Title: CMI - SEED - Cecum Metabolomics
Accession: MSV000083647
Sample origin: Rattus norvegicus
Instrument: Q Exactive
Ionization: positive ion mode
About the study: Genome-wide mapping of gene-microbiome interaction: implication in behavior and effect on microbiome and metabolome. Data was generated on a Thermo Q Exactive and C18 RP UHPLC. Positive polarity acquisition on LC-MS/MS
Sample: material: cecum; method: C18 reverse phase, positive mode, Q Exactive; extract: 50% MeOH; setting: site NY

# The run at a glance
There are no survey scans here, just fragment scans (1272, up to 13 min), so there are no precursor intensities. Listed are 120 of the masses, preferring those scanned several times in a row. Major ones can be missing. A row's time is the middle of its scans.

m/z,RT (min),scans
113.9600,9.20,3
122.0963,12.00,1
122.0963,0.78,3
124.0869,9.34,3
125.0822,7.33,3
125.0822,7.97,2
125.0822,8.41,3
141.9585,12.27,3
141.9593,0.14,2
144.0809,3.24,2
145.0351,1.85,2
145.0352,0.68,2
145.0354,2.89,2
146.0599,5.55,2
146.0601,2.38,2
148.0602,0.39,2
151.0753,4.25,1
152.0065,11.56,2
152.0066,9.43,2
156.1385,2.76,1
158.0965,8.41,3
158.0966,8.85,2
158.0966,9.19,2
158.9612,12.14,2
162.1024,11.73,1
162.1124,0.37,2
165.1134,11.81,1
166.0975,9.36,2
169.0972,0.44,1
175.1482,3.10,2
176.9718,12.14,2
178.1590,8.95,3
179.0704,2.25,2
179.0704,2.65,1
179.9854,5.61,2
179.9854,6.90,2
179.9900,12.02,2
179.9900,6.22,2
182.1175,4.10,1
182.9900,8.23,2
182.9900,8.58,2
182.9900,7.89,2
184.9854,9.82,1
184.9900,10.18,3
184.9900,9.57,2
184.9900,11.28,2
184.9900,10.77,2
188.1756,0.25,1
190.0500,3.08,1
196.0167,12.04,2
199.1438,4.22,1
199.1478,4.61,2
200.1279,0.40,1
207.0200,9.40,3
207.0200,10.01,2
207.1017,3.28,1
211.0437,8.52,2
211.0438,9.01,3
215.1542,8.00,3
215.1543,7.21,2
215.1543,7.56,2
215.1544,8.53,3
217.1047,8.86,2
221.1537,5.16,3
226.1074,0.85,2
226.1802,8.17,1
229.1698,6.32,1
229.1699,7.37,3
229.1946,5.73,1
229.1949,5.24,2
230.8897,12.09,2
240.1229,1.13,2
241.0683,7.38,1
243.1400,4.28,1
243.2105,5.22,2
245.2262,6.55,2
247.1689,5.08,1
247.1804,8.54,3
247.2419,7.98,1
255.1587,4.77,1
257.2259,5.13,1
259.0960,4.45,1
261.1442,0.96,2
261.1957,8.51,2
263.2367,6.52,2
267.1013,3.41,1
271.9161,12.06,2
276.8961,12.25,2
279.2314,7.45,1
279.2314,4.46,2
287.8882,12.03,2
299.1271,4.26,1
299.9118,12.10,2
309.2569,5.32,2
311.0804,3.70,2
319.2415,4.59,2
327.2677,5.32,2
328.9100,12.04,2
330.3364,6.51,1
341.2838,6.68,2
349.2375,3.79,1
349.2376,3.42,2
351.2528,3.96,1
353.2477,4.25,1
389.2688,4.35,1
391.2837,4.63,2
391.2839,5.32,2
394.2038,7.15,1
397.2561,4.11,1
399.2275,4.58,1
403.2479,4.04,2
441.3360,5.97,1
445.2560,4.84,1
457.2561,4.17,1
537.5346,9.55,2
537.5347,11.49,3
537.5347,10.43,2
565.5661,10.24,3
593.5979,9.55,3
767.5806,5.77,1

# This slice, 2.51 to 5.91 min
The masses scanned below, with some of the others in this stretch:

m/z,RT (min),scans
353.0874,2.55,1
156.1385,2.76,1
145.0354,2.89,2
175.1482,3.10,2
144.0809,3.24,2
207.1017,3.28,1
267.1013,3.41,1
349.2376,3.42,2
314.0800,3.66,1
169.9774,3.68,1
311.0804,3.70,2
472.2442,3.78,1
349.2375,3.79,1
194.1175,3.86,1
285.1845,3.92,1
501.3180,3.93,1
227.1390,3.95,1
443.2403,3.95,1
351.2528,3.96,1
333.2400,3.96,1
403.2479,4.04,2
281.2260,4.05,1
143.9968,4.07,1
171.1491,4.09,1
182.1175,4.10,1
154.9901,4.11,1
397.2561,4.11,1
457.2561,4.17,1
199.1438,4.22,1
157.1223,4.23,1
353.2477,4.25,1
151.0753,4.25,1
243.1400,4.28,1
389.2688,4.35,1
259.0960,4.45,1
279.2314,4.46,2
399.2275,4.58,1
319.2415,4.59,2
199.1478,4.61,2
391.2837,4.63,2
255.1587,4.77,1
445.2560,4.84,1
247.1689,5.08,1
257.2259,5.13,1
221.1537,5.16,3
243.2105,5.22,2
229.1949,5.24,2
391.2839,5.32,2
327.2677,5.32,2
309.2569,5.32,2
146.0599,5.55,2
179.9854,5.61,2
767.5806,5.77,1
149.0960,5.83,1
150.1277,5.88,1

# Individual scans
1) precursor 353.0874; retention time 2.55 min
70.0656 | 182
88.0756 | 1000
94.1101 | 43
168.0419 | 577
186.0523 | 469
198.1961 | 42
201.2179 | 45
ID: Likely metal adduct ion.

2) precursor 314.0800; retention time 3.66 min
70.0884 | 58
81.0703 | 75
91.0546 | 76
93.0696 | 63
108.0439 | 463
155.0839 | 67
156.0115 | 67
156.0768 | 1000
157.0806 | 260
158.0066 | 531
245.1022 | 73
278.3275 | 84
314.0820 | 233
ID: By mass alone: 156.0768 C6H10N3O2+, 93.0696 C7H9+, 91.0546 C7H7+, 81.0703 C6H9+.

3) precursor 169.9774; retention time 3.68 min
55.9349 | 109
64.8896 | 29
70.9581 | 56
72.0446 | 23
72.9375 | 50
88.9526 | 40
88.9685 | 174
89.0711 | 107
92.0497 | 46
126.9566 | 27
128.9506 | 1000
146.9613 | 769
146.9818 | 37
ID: Likely inorganic or metal-containing ion.

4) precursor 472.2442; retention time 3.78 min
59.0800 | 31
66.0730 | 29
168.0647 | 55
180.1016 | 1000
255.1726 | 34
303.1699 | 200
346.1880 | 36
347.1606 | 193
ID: Tentative composition C25H34N3O6+. Another ion of the same compound would help confirm this.

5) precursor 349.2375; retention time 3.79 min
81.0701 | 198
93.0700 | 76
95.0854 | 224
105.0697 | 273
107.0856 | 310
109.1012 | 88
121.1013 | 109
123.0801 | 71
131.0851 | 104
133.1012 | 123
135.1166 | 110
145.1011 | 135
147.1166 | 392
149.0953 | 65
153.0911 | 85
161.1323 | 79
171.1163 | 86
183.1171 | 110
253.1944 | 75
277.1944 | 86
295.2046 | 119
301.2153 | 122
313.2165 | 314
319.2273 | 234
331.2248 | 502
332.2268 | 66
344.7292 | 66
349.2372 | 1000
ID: Neutral losses: CH2O to 319.2273, 2 H2O to 313.2165. Ion formula C21H33O4+; adduct and structure open.

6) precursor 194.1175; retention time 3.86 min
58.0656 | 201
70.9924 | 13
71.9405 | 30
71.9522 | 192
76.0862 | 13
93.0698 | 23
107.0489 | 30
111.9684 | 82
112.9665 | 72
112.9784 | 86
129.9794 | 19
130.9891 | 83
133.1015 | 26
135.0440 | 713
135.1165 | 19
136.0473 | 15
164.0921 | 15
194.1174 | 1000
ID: Neutral losses: C3H9N to 135.0440. Likely formula C11H16NO2 ([M]+, ion C11H16NO2+).
Structure candidates for C11H16NO2 [M]+, most likely first:
- (4-carboxyphenyl)methyl-trimethylazanium, C[N+](C)(C)Cc1ccc(C(=O)O)cc1, p=0.48
- (3-carboxyphenyl)methyl-trimethylazanium, C[N+](C)(C)Cc1cccc(C(=O)O)c1, p=0.03
- none of these, p=0.49

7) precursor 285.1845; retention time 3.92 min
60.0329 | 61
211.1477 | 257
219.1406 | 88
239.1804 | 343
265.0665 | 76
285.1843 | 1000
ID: Likely formula C19H24O2 ([M+H]+, ion C19H25O2+).

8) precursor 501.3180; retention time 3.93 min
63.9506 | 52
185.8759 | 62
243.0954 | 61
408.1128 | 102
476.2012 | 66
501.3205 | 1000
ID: Tentative composition C28H46NaO6+. This scan alone may not settle the call.

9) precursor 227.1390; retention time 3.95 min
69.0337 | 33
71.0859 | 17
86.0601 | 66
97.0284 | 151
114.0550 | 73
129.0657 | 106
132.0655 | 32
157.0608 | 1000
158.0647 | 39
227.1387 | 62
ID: Tentatively pentobarbital, CCCC(C)C1(CC)C(=O)NC(=O)NC1=O (C11H18N2O3, [M+H]+).
Structure candidates for C11H18N2O3 [M+H]+, most likely first:
- pentobarbital, CCCC(C)C1(CC)C(=O)NC(=O)NC1=O, p=0.56
- 5-ethyl-5-pentan-3-yl-1,3-diazinane-2,4,6-trione, CCC(CC)C1(CC)C(=O)NC(=O)NC1=O, p=0.06
- Amobarbital, CCC1(CCC(C)C)C(=O)N=C(O)NC1=O, p=0.06
- 5-ethyl-1-pentan-2-yl-1,3-diazinane-2,4,6-trione, CCCC(C)N1C(=O)NC(=O)C(CC)C1=O, p=0.05
- none of these, p=0.27

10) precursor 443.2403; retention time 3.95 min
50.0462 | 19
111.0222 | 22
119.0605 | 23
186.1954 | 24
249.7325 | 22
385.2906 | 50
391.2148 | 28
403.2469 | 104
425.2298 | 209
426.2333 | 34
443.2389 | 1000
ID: Neutral losses: H2O to 425.2298. Ion formula C24H36NaO6+; adduct and structure open. This scan alone may not settle the call.

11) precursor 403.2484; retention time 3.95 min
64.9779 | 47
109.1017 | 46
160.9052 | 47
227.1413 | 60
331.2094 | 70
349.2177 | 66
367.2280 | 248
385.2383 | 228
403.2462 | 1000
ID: Neutral losses: H2O to 385.2383, 2 H2O to 367.2280, 3 H2O to 349.2177. [M+H]+ of C24H34O5; probably Gamabufotalin, CC12CCC(O)CC1CCC1C2C(O)CC2(C)C(c3ccc(=O)oc3)CCC12O or a near isomer.
Structure candidates for C24H34O5 [M+H]+, most likely first:
- Gamabufotalin, CC12CCC(O)CC1CCC1C2C(O)CC2(C)C(c3ccc(=O)oc3)CCC12O, p=0.25
- Telocinobufagin, CC12CCC(O)CC1(O)CCC1C2CCC2(C)C(c3ccc(=O)oc3)CCC12O, p=0.21
- Bufogenin B, CC12CCC(O)CC1CCC1C2CCC2(C)C(c3ccc(=O)oc3)C(O)CC12O, p=0.08
- Dehydrocholic acid, CC(CCC(=O)O)C1CCC2C3C(=O)CC4CC(=O)CCC4(C)C3CC(=O)C12C, p=0.08
- 12alpha-hydroxybufalin, CC12CCC(O)CC1CCC1C2CC(O)C2(C)C(c3ccc(=O)oc3)CCC12O, p=0.06
- none of these, p=0.32

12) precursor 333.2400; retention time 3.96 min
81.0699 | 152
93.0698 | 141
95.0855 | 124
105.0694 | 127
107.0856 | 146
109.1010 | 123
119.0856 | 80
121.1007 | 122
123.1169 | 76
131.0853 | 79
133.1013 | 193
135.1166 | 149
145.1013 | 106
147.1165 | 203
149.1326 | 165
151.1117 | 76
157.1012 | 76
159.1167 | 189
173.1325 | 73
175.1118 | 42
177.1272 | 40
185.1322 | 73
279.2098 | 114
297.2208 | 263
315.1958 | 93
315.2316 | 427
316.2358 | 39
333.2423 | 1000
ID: By mass alone: 149.1326 C11H17+, 135.1166 C10H15+, 133.1013 C10H13+, 107.0856 C8H11+, 81.0699 C6H9+.

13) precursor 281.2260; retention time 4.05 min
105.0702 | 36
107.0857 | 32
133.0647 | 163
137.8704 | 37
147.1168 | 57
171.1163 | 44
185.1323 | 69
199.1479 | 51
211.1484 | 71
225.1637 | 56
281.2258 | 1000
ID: Neutral losses: C4H8 to 225.1637. Ion formula C21H29+; adduct and structure open.
Structure candidates for C21H32O2 [M+H-2H2O]+, most likely first:
- pregnenolone, CC(=O)C1CCC2C3CC=C4CC(O)CCC4(C)C3CCC12C, p=0.11
- C=CC1(O)CCC2C3CC=C4CC(O)CCC4(C)C3CCC21C, p=0.04
- none of these, p=0.85

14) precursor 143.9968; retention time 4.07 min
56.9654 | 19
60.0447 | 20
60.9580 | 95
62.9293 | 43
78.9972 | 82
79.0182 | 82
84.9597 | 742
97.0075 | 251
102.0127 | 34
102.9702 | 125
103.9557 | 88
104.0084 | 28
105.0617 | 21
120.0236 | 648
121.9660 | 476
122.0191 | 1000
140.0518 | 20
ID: Likely inorganic or metal-containing ion. This scan alone may not settle the call.

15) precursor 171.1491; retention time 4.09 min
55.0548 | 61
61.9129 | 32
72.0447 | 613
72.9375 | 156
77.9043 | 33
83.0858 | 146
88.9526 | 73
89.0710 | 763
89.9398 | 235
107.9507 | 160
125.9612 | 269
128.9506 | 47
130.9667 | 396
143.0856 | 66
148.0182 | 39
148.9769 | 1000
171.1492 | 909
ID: Tentative composition C9H19N2O+.

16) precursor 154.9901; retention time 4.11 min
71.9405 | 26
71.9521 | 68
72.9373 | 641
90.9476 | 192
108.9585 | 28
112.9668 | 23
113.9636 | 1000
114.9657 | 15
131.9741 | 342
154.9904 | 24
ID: Likely inorganic or metal-containing ion.

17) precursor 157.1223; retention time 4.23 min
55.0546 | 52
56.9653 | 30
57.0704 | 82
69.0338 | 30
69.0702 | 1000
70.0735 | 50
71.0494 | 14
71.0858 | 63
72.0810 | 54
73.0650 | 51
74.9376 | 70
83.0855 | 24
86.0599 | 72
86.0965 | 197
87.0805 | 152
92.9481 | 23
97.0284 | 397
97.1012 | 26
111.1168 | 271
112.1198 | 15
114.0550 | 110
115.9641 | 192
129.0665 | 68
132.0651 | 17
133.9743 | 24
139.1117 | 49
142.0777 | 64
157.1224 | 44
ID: Neutral losses: CH2O2 to 111.1168. By mass alone: 111.1168 C8H15+, 87.0805 C5H11O+, 86.0965 C5H12N+, 69.0702 C5H9+, 57.0704 C4H9+. Commonly read as 86.0965 (leucine or isoleucine immonium), though other structures fit.

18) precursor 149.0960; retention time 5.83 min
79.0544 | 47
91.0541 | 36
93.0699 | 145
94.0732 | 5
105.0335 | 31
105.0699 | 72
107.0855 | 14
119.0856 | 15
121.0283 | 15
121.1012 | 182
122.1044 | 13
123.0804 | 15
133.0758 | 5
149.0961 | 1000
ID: Ion formula C10H13O+; adduct and structure open.

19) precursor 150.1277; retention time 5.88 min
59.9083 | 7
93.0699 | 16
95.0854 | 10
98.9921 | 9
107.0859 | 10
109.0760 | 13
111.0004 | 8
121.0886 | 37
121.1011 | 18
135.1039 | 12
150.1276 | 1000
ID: Ion formula C10H16N+; adduct and structure open.

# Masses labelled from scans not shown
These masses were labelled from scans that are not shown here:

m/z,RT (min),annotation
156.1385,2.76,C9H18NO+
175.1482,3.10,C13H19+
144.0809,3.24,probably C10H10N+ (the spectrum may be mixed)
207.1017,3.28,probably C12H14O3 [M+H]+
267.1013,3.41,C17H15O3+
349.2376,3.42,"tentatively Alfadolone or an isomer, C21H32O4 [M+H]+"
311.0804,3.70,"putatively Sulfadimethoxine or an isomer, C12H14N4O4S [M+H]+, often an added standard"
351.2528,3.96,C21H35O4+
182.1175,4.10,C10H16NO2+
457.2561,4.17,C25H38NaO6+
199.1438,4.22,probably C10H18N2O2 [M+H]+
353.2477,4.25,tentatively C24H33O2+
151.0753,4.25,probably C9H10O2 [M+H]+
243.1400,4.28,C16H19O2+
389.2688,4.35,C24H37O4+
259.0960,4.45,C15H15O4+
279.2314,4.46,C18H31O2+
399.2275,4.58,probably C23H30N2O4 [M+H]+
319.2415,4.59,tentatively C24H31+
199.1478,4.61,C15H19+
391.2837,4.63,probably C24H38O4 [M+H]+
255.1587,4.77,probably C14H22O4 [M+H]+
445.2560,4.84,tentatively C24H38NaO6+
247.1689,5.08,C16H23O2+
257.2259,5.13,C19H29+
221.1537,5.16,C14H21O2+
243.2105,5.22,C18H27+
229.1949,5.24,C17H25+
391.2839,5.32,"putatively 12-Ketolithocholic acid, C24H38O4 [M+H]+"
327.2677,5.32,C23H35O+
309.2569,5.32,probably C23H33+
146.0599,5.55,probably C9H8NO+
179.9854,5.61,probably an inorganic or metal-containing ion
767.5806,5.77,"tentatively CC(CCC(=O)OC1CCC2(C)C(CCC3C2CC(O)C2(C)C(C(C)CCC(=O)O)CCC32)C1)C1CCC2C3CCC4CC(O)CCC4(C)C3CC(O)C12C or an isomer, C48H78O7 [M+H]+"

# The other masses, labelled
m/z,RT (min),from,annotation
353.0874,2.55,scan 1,probably a metal adduct ion
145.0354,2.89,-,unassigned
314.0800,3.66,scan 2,unassigned
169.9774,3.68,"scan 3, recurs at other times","probably an inorganic or metal-containing ion (perhaps background, or a peak's tail)"
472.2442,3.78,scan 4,tentatively C25H34N3O6+
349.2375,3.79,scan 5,C21H33O4+
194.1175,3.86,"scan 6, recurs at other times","probably C11H16NO2 [M]+ (perhaps background, or a peak's tail)"
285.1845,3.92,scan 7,probably C19H24O2 [M+H]+
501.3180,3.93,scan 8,tentatively C28H46NaO6+
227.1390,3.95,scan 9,"tentatively pentobarbital, C11H18N2O3 [M+H]+"
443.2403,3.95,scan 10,probably C24H36NaO6+
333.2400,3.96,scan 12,unassigned
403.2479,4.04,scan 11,"likely Gamabufotalin or an isomer, C24H34O5 [M+H]+"
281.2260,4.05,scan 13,C21H29+
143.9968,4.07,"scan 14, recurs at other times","probably an inorganic or metal-containing ion (perhaps background, or a peak's tail)"
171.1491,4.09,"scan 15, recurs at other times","tentatively C9H19N2O+ (perhaps background, or a peak's tail)"
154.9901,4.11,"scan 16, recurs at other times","probably an inorganic or metal-containing ion (perhaps background, or a peak's tail)"
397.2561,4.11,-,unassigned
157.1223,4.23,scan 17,unassigned
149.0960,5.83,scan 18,C10H13O+
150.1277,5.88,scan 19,C10H16N+